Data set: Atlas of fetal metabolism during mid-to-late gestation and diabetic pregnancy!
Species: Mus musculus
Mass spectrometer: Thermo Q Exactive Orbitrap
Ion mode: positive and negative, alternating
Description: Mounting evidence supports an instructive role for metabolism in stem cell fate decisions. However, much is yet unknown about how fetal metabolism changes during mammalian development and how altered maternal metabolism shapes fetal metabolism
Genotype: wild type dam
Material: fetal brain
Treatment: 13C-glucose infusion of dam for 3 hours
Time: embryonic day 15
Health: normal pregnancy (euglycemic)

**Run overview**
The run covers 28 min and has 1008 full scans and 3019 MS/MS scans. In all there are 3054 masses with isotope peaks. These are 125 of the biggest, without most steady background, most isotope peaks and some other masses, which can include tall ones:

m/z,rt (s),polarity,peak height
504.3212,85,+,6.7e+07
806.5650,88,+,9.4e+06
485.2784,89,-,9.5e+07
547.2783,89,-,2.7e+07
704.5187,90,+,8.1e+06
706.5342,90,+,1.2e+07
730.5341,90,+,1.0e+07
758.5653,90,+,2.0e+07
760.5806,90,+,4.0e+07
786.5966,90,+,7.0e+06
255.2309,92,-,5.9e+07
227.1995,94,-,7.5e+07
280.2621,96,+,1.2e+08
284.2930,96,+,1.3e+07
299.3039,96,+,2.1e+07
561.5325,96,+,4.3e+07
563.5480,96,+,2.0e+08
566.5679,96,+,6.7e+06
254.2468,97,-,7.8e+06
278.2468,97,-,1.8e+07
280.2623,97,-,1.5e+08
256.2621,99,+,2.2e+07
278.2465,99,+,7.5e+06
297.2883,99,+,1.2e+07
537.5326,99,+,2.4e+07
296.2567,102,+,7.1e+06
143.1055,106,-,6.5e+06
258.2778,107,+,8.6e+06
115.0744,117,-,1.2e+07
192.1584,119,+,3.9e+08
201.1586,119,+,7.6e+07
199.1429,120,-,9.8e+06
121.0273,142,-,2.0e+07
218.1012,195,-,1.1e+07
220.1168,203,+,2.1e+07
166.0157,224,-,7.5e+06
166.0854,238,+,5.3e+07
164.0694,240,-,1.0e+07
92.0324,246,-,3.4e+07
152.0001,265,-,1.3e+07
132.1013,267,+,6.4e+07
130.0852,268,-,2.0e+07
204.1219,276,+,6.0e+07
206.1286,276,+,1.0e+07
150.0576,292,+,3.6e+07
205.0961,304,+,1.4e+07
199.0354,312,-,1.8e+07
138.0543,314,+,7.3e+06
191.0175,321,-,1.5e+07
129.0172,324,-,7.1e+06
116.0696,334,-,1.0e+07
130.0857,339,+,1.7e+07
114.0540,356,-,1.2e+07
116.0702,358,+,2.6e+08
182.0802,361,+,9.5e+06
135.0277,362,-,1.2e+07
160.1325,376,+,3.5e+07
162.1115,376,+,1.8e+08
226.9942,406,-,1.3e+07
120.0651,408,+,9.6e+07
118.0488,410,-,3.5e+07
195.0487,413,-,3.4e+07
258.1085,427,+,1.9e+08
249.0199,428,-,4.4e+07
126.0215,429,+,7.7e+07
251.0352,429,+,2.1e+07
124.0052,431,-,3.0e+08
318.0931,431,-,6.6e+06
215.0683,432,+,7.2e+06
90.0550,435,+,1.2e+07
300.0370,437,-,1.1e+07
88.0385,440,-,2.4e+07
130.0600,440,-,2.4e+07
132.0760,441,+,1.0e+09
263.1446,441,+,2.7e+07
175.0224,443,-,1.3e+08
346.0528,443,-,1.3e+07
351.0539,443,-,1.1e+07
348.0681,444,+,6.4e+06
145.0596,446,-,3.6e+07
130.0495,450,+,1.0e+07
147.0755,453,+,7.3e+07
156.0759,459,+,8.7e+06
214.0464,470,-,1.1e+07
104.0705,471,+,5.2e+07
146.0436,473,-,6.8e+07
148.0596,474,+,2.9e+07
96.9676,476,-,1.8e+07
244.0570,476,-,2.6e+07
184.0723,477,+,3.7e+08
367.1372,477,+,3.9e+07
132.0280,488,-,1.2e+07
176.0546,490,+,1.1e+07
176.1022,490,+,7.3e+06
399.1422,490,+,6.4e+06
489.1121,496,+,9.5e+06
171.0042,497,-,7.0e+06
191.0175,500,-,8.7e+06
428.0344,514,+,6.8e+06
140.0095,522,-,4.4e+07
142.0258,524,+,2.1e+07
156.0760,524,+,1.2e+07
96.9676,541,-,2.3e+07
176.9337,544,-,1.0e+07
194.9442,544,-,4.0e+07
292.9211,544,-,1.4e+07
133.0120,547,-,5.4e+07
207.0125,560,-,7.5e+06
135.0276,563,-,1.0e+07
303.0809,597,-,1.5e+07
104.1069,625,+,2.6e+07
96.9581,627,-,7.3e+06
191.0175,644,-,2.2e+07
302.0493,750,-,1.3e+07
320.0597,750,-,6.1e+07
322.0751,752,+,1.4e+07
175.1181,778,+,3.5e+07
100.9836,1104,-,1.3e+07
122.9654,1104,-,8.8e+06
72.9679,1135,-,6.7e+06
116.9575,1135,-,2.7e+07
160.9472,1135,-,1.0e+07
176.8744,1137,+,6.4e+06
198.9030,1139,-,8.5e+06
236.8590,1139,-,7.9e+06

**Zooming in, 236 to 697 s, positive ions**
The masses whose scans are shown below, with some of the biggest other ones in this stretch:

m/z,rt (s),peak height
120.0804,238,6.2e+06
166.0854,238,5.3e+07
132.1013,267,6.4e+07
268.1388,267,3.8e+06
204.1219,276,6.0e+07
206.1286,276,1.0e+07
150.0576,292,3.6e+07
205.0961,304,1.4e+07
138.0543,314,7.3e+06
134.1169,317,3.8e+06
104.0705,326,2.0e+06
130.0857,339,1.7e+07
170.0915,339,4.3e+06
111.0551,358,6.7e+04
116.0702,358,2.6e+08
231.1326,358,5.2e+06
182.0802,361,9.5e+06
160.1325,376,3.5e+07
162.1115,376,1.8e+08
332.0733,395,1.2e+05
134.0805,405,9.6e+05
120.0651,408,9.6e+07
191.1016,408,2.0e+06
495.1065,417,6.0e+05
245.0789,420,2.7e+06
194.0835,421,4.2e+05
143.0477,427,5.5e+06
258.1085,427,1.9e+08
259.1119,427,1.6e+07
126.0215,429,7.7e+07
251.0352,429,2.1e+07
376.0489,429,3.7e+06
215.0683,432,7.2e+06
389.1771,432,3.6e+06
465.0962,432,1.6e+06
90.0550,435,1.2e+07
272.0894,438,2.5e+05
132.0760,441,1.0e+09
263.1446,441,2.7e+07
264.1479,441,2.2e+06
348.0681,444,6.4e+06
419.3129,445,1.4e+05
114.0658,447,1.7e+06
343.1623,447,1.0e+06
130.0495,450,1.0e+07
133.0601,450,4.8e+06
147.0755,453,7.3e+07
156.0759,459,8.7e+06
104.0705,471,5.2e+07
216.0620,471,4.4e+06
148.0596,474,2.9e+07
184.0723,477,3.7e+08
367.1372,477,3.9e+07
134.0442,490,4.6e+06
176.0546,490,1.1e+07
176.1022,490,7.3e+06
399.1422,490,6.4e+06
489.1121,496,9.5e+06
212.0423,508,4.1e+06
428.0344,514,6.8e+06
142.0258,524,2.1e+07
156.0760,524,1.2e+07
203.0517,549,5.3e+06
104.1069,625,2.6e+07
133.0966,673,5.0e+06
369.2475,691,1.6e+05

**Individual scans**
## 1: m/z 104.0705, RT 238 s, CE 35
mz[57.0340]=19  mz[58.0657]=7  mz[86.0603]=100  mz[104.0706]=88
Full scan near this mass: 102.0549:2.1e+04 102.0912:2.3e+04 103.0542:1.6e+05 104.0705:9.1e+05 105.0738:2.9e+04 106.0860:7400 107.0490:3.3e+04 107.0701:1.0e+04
Tentatively 3-aminoisobutanoic acid, CC(CN)C(=O)O or a related isomer (C4H9NO2, [M+H]+).
Candidates for C4H9NO2 [M+H]+, with the chance of each: 3-aminoisobutanoic acid, CC(CN)C(=O)O 0.40; not listed 0.60
Assigned peaks: m/z 57.0340 C3H5O+ (CH5NO lost); m/z 58.0657 C3H8N+ (CH2O2 lost); m/z 86.0603 C4H8NO+ (H2O lost); m/z 104.0706 C4H10NO2+ precursor

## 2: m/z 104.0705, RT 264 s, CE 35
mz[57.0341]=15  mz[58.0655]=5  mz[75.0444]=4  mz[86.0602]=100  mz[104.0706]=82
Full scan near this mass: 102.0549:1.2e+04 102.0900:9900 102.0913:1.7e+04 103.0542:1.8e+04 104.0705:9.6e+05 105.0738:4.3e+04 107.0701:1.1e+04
Tentatively 3-aminoisobutanoic acid, CC(CN)C(=O)O or a related isomer (C4H9NO2, [M+H]+).
Candidates for C4H9NO2 [M+H]+, with the chance of each: 3-aminoisobutanoic acid, CC(CN)C(=O)O 0.40; not listed 0.60
Assigned peaks: m/z 57.0341 C3H5O+ (CH5NO lost); m/z 58.0655 C3H8N+ (CH2O2 lost); m/z 86.0602 C4H8NO+ (H2O lost); m/z 104.0706 C4H10NO2+ precursor

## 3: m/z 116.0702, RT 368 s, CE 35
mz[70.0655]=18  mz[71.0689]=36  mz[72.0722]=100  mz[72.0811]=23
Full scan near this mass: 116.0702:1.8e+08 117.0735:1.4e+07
Best ion formula, uncertain: C5H10NO2+. Possibly formed in the source. Some main peaks are unassigned, so the spectrum may be mixed.

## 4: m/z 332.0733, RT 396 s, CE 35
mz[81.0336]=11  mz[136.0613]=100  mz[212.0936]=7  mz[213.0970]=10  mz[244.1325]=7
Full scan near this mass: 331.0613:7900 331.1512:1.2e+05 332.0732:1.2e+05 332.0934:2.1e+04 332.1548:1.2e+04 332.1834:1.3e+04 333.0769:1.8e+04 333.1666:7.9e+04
Tentatively Deoxyadenosine monophosphate, Nc1ncnc2c1ncn2C1CC(O)C(COP(=O)(O)O)O1 (C10H14N5O6P, [M+H]+). Likely class: Purine nucleotides.
Candidates for C10H14N5O6P [M+H]+, with the chance of each: Deoxyadenosine monophosphate, Nc1ncnc2c1ncn2C1CC(O)C(COP(=O)(O)O)O1 0.68; Nc1ncc2ncn(C3CC(O)C(COP(=O)(O)O)O3)c2n1 0.03; not listed 0.29
Assigned peaks: m/z 81.0336 C5H5O+; m/z 136.0613 C5H6N5+; m/z 213.0970 C8H13N4O3+

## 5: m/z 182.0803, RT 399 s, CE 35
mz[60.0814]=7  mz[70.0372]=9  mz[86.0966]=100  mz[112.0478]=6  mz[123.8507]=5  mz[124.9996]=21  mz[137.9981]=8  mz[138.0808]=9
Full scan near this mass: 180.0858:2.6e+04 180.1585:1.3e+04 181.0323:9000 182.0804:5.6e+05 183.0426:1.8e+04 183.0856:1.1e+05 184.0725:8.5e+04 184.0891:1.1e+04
Best ion formula, uncertain: C9H12NO3+. A better scan would help confirm this.

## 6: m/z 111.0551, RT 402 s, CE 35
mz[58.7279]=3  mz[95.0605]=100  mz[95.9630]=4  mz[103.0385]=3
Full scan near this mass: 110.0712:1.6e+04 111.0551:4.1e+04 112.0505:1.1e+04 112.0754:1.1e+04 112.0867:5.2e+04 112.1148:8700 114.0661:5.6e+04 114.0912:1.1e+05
Best ion formula, uncertain: C5H7N2O+.

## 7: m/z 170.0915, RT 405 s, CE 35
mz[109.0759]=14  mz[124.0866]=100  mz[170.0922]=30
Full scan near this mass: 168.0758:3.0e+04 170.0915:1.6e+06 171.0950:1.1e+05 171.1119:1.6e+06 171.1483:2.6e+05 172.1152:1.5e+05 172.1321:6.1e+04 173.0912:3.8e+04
Likely 1-Methyl-L-histidine, Cn1cnc(CC(N)C(=O)O)c1 (C7H11N3O2, [M+H]+). Likely class: Carboxylic acids and derivatives.
Candidates for C7H11N3O2 [M+H]+, with the chance of each: 1-Methyl-L-histidine, Cn1cnc(CC(N)C(=O)O)c1 0.79; 3-methylhistidine, Cn1cncc1CC(N)C(=O)O 0.04; not listed 0.17
Assigned peaks: m/z 109.0759 C6H9N2+ (CH3NO2 lost); m/z 124.0866 C6H10N3+ (CH2O2 lost); m/z 170.0922 C7H12N3O2+ precursor

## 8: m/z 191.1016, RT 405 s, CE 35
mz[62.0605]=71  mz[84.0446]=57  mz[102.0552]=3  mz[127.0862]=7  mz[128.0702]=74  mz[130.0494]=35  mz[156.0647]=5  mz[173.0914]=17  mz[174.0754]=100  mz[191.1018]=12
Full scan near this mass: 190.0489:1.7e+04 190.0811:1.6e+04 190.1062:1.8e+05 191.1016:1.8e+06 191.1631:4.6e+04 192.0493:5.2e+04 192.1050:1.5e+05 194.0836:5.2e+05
Tentatively n5-(2-hydroxyethyl)-l-glutamine, NC(CCC(=O)NCCO)C(=O)O (C7H14N2O4, [M+H]+). Likely class: Carboxylic acids and derivatives.
Candidates for C7H14N2O4 [M+H]+, with the chance of each: n5-(2-hydroxyethyl)-l-glutamine, NC(CCC(=O)NCCO)C(=O)O 0.65; 2-amino-5-(2-aminoethoxy)-5-oxopentanoic acid, NCCOC(=O)CCC(N)C(=O)O 0.12; not listed 0.23
Assigned peaks: m/z 62.0605 C2H8NO+; m/z 84.0446 C4H6NO+; m/z 127.0862 C6H11N2O+ (CH2O2 + H2O lost); m/z 128.0702 C6H10NO2+ (CH5NO2 lost); m/z 130.0494 C5H8NO3+ (C2H7NO lost); m/z 156.0647 C7H10NO3+ (H2O + NH3 lost); m/z 173.0914 C7H13N2O3+ (H2O lost); m/z 174.0754 C7H12NO4+ (NH3 lost); m/z 191.1018 C7H15N2O4+ precursor

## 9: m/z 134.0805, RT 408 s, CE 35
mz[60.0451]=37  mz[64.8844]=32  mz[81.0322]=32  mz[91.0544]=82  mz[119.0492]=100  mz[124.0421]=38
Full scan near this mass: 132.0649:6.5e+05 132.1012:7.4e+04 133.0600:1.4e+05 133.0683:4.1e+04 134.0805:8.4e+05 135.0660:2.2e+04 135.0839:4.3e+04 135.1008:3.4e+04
Best ion formula, uncertain: C5H12NO3+. Some main peaks are unassigned, so the spectrum may be mixed.

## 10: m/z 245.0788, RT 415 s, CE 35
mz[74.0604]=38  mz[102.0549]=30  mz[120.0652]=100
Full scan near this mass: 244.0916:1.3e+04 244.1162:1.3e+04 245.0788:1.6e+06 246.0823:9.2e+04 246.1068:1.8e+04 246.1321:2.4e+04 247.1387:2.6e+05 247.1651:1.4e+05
By mass alone: 120.0652 C4H10NO3+, 102.0549 C4H8NO2+, 74.0604 C3H8NO+. Candidate ion formulas, none certain: C6H17N2O6S+, score 0.30. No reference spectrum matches.

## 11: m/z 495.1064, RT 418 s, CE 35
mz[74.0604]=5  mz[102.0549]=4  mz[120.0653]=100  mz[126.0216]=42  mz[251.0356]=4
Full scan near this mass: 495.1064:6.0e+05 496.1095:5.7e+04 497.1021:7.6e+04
Candidate ion formulas, none certain: C17H23N2O15+, score 0.72. Top candidate: [M+H]+ of C17H22N2O15. If C17H23N2O15+: assigned product ions: 120.0653 C4H10NO3+, 102.0549 C4H8NO2+, 74.0604 C3H8NO+. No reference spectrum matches.

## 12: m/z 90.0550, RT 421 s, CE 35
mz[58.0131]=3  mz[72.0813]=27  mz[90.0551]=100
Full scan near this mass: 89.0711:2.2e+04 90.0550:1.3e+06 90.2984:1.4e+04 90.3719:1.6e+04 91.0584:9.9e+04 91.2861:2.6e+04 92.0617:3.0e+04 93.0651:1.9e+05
Composition C3H8NO2+; not identified further. A better scan would help confirm this.

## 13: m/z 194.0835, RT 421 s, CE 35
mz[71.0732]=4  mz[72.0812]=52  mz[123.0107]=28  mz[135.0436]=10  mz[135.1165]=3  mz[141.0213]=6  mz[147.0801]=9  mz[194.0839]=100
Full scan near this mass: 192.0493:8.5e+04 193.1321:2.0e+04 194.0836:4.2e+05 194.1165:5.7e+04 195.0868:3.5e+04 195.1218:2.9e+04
Best ion formula, uncertain: C7H16NO3S+.
Assigned peaks: m/z 72.0812 C4H10N+; m/z 123.0107 C3H7O3S+ (C4H9N lost); m/z 194.0839 C7H16NO3S+ precursor

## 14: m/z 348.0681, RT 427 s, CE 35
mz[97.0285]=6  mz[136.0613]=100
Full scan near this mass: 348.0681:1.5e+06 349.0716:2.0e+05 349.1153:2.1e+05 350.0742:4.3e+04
Likely adenosine 5'-monophosphate, Nc1ncnc2c1ncn2C1OC(COP(=O)(O)O)C(O)C1O (C10H14N5O7P, [M+H]+). Likely class: Purine nucleotides.
Candidates for C10H14N5O7P [M+H]+, with the chance of each: adenosine 5'-monophosphate, Nc1ncnc2c1ncn2C1OC(COP(=O)(O)O)C(O)C1O 0.78; 2'-Adenylic acid, Nc1ncnc2c1ncn2C1OC(CO)C(O)C1OP(=O)(O)O 0.04; not listed 0.18
Assigned peaks: m/z 97.0285 C5H5O2+; m/z 136.0613 C5H6N5+ protonated adenine

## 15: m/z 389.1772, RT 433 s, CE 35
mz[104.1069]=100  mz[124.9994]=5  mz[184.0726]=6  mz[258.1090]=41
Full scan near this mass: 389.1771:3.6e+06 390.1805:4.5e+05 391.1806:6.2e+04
By mass alone: 104.1069 C5H14NO+. Possible markers: 104.1069 (choline). Candidate ion formulas, none certain: C17H26N4NaO5+, score 0.11. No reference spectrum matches.

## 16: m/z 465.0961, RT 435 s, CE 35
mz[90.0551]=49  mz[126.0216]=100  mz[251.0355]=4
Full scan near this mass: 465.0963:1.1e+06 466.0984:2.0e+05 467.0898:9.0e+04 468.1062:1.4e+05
By mass alone: 90.0551 C3H8NO2+. Candidate ion formulas, none certain: C13H23N4NaO11P+, score 0.46; C19H22N4O6PS+, score 0.45. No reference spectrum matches.

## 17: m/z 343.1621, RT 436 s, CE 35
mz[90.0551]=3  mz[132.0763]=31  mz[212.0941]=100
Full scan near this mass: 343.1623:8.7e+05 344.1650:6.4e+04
No formula scored well. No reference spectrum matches.

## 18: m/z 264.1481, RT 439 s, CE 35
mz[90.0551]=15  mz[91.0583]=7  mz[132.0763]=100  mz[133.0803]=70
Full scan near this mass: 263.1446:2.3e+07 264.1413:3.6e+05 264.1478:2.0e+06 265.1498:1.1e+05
Composition C8H19N6O4+; not identified further. The selected precursor is its M+1 isotope peak.

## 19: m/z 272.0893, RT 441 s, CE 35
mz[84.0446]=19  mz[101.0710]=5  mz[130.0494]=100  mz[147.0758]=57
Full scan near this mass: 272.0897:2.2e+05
Candidate ion formulas, none certain: C7H18N3O6S+, score 0.68. Top candidate: [M+H]+ of C7H17N3O6S. If C7H18N3O6S+: assigned product ions: 147.0758 C5H11N2O3+, 130.0494 C5H8NO3+, 101.0710 C4H9N2O+, 84.0446 C4H6NO+. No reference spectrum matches.

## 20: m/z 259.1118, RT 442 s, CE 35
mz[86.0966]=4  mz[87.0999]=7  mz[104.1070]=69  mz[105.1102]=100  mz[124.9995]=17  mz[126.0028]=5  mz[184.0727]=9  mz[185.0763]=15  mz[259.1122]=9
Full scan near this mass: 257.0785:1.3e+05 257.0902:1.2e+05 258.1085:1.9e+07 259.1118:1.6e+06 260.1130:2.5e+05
Composition C8H21NO6P+; not identified further. The selected precursor is its M+1 isotope peak.

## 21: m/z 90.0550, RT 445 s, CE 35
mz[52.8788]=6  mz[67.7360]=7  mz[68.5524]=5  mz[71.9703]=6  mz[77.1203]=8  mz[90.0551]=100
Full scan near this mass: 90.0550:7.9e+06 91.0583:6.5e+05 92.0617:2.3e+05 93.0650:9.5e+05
Composition C3H8NO2+; not identified further. Possibly formed in the source.

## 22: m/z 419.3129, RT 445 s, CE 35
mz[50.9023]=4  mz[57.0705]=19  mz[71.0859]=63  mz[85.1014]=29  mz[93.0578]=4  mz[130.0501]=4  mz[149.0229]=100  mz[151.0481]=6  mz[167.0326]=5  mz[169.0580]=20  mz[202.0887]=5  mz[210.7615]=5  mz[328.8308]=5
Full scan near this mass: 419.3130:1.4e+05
C26H43O4+; most likely C26H42O4 as [M+H]+. No structure assigned. Likely class: Benzene and substituted derivatives.
Assigned peaks: m/z 57.0705 C4H9+; m/z 71.0859 C5H11+; m/z 85.1014 C6H13+; m/z 149.0229 C8H5O3+; m/z 167.0326 C8H7O4+

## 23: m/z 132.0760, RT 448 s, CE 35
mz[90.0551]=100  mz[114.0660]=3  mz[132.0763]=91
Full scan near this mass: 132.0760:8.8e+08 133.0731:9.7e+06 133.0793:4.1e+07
Likely Creatine, CN(CC(=O)O)C(=N)N (C4H9N3O2, [M+H]+). Likely class: Carboxylic acids and derivatives.
Candidates for C4H9N3O2 [M+H]+, with the chance of each: Creatine, CN(CC(=O)O)C(=N)N 0.85; not listed 0.15
Assigned peaks: m/z 90.0551 C3H8NO2+ (CH2N2 lost); m/z 132.0763 C4H10N3O2+ precursor

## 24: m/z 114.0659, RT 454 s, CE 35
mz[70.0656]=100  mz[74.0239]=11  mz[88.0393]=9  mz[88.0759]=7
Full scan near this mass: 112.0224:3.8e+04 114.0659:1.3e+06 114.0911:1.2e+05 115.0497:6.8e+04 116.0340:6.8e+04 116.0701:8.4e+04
C4H8N3O+; most likely C4H7N3O as [M+H]+. No structure assigned.

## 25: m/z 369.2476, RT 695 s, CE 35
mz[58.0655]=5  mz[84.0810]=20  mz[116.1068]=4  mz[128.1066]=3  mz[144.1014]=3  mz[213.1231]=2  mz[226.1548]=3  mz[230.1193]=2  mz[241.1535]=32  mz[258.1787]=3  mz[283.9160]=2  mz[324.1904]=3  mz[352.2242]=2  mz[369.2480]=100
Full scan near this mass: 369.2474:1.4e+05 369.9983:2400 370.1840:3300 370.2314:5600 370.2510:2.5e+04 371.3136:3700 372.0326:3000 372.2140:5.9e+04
Best ion formula, uncertain: C18H33N4O4+.
Assigned peaks: m/z 58.0655 C3H8N+; m/z 84.0810 C5H10N+; m/z 116.1068 C6H14NO+; m/z 128.1066 C7H14NO+; m/z 144.1014 C7H14NO2+; m/z 213.1231 C10H17N2O3+; m/z 226.1548 C11H20N3O2+; m/z 241.1535 C12H21N2O3+; m/z 324.1904 C16H26N3O4+ (C2H7N lost); m/z 352.2242 C18H30N3O4+ (NH3 lost); m/z 369.2480 C18H33N4O4+ precursor

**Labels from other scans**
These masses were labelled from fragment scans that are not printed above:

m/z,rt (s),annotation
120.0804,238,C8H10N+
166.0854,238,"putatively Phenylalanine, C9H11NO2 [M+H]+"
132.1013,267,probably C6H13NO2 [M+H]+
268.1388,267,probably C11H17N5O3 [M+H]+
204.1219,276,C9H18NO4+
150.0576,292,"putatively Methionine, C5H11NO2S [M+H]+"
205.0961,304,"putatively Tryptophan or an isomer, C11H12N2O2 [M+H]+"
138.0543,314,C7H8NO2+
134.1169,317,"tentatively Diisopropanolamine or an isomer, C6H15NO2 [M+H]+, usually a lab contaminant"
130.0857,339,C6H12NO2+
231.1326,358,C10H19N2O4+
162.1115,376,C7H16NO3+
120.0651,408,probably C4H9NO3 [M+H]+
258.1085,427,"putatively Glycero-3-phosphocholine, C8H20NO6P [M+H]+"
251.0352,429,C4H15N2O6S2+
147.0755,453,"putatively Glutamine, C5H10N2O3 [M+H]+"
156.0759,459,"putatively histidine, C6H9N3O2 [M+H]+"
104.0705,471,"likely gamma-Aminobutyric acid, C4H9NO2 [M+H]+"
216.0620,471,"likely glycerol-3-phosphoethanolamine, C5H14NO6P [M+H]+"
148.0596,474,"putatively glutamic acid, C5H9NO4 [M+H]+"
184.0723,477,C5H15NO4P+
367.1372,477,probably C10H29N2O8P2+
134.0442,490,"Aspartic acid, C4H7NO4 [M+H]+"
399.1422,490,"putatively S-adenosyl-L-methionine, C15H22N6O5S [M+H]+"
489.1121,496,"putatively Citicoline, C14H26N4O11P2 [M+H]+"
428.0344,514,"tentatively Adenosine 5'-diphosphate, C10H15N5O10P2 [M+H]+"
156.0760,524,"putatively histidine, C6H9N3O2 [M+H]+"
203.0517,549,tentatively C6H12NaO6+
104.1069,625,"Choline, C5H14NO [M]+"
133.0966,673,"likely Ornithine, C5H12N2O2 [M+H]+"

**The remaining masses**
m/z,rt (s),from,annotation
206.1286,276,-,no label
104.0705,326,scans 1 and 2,"tentatively 3-aminoisobutanoic acid or an isomer, C4H9NO2 [M+H]+"
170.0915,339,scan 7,"likely 1-Methyl-L-histidine, C7H11N3O2 [M+H]+"
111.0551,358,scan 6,tentatively C5H7N2O+
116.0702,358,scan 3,tentatively C5H10NO2+ (the spectrum may be mixed)
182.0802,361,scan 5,tentatively C9H12NO3+
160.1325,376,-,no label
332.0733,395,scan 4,"tentatively Deoxyadenosine monophosphate, C10H14N5O6P [M+H]+"
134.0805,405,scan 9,tentatively C5H12NO3+ (the spectrum may be mixed)
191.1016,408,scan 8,"tentatively n5-(2-hydroxyethyl)-l-glutamine, C7H14N2O4 [M+H]+"
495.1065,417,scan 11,no label
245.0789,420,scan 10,no label
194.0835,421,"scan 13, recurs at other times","tentatively C7H16NO3S+ (perhaps background, or a peak's tail)"
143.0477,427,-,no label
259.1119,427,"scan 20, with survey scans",probably an isotope peak of 258.1085
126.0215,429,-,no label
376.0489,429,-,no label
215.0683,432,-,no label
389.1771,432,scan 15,no label
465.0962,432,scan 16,no label
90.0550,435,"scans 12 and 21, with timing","C3H8NO2+, probably an in-source fragment of the molecule that gives 132.0760 (likely Creatine)"
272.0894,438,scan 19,no label
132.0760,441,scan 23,"likely Creatine, C4H9N3O2 [M+H]+"
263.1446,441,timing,probably [2M+H]+ of the molecule that gives 132.0760 (likely Creatine)
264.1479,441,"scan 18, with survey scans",probably an isotope peak of 263.1446
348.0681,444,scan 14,"likely adenosine 5'-monophosphate, C10H14N5O7P [M+H]+"
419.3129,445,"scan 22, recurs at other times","probably C26H42O4 [M+H]+ (perhaps background, or a peak's tail)"
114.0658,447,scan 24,probably C4H7N3O [M+H]+
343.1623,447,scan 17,no label
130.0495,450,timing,probably [M+H-NH3]+ of the molecule that gives 147.0755 (putatively Glutamine)
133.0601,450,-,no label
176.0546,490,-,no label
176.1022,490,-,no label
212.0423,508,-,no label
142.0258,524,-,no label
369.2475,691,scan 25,tentatively C18H33N4O4+

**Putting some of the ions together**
- At 441 s, 3 masses probably come from one molecule, likely Creatine (C4H9N3O2): 132.0760 [M+H]+, 263.1446 [2M+H]+ and 90.0550 fragment.
- At 453 s, 2 masses probably come from one molecule, putatively Glutamine (C5H10N2O3): 147.0755 [M+H]+ and 130.0495 [M+H-NH3]+.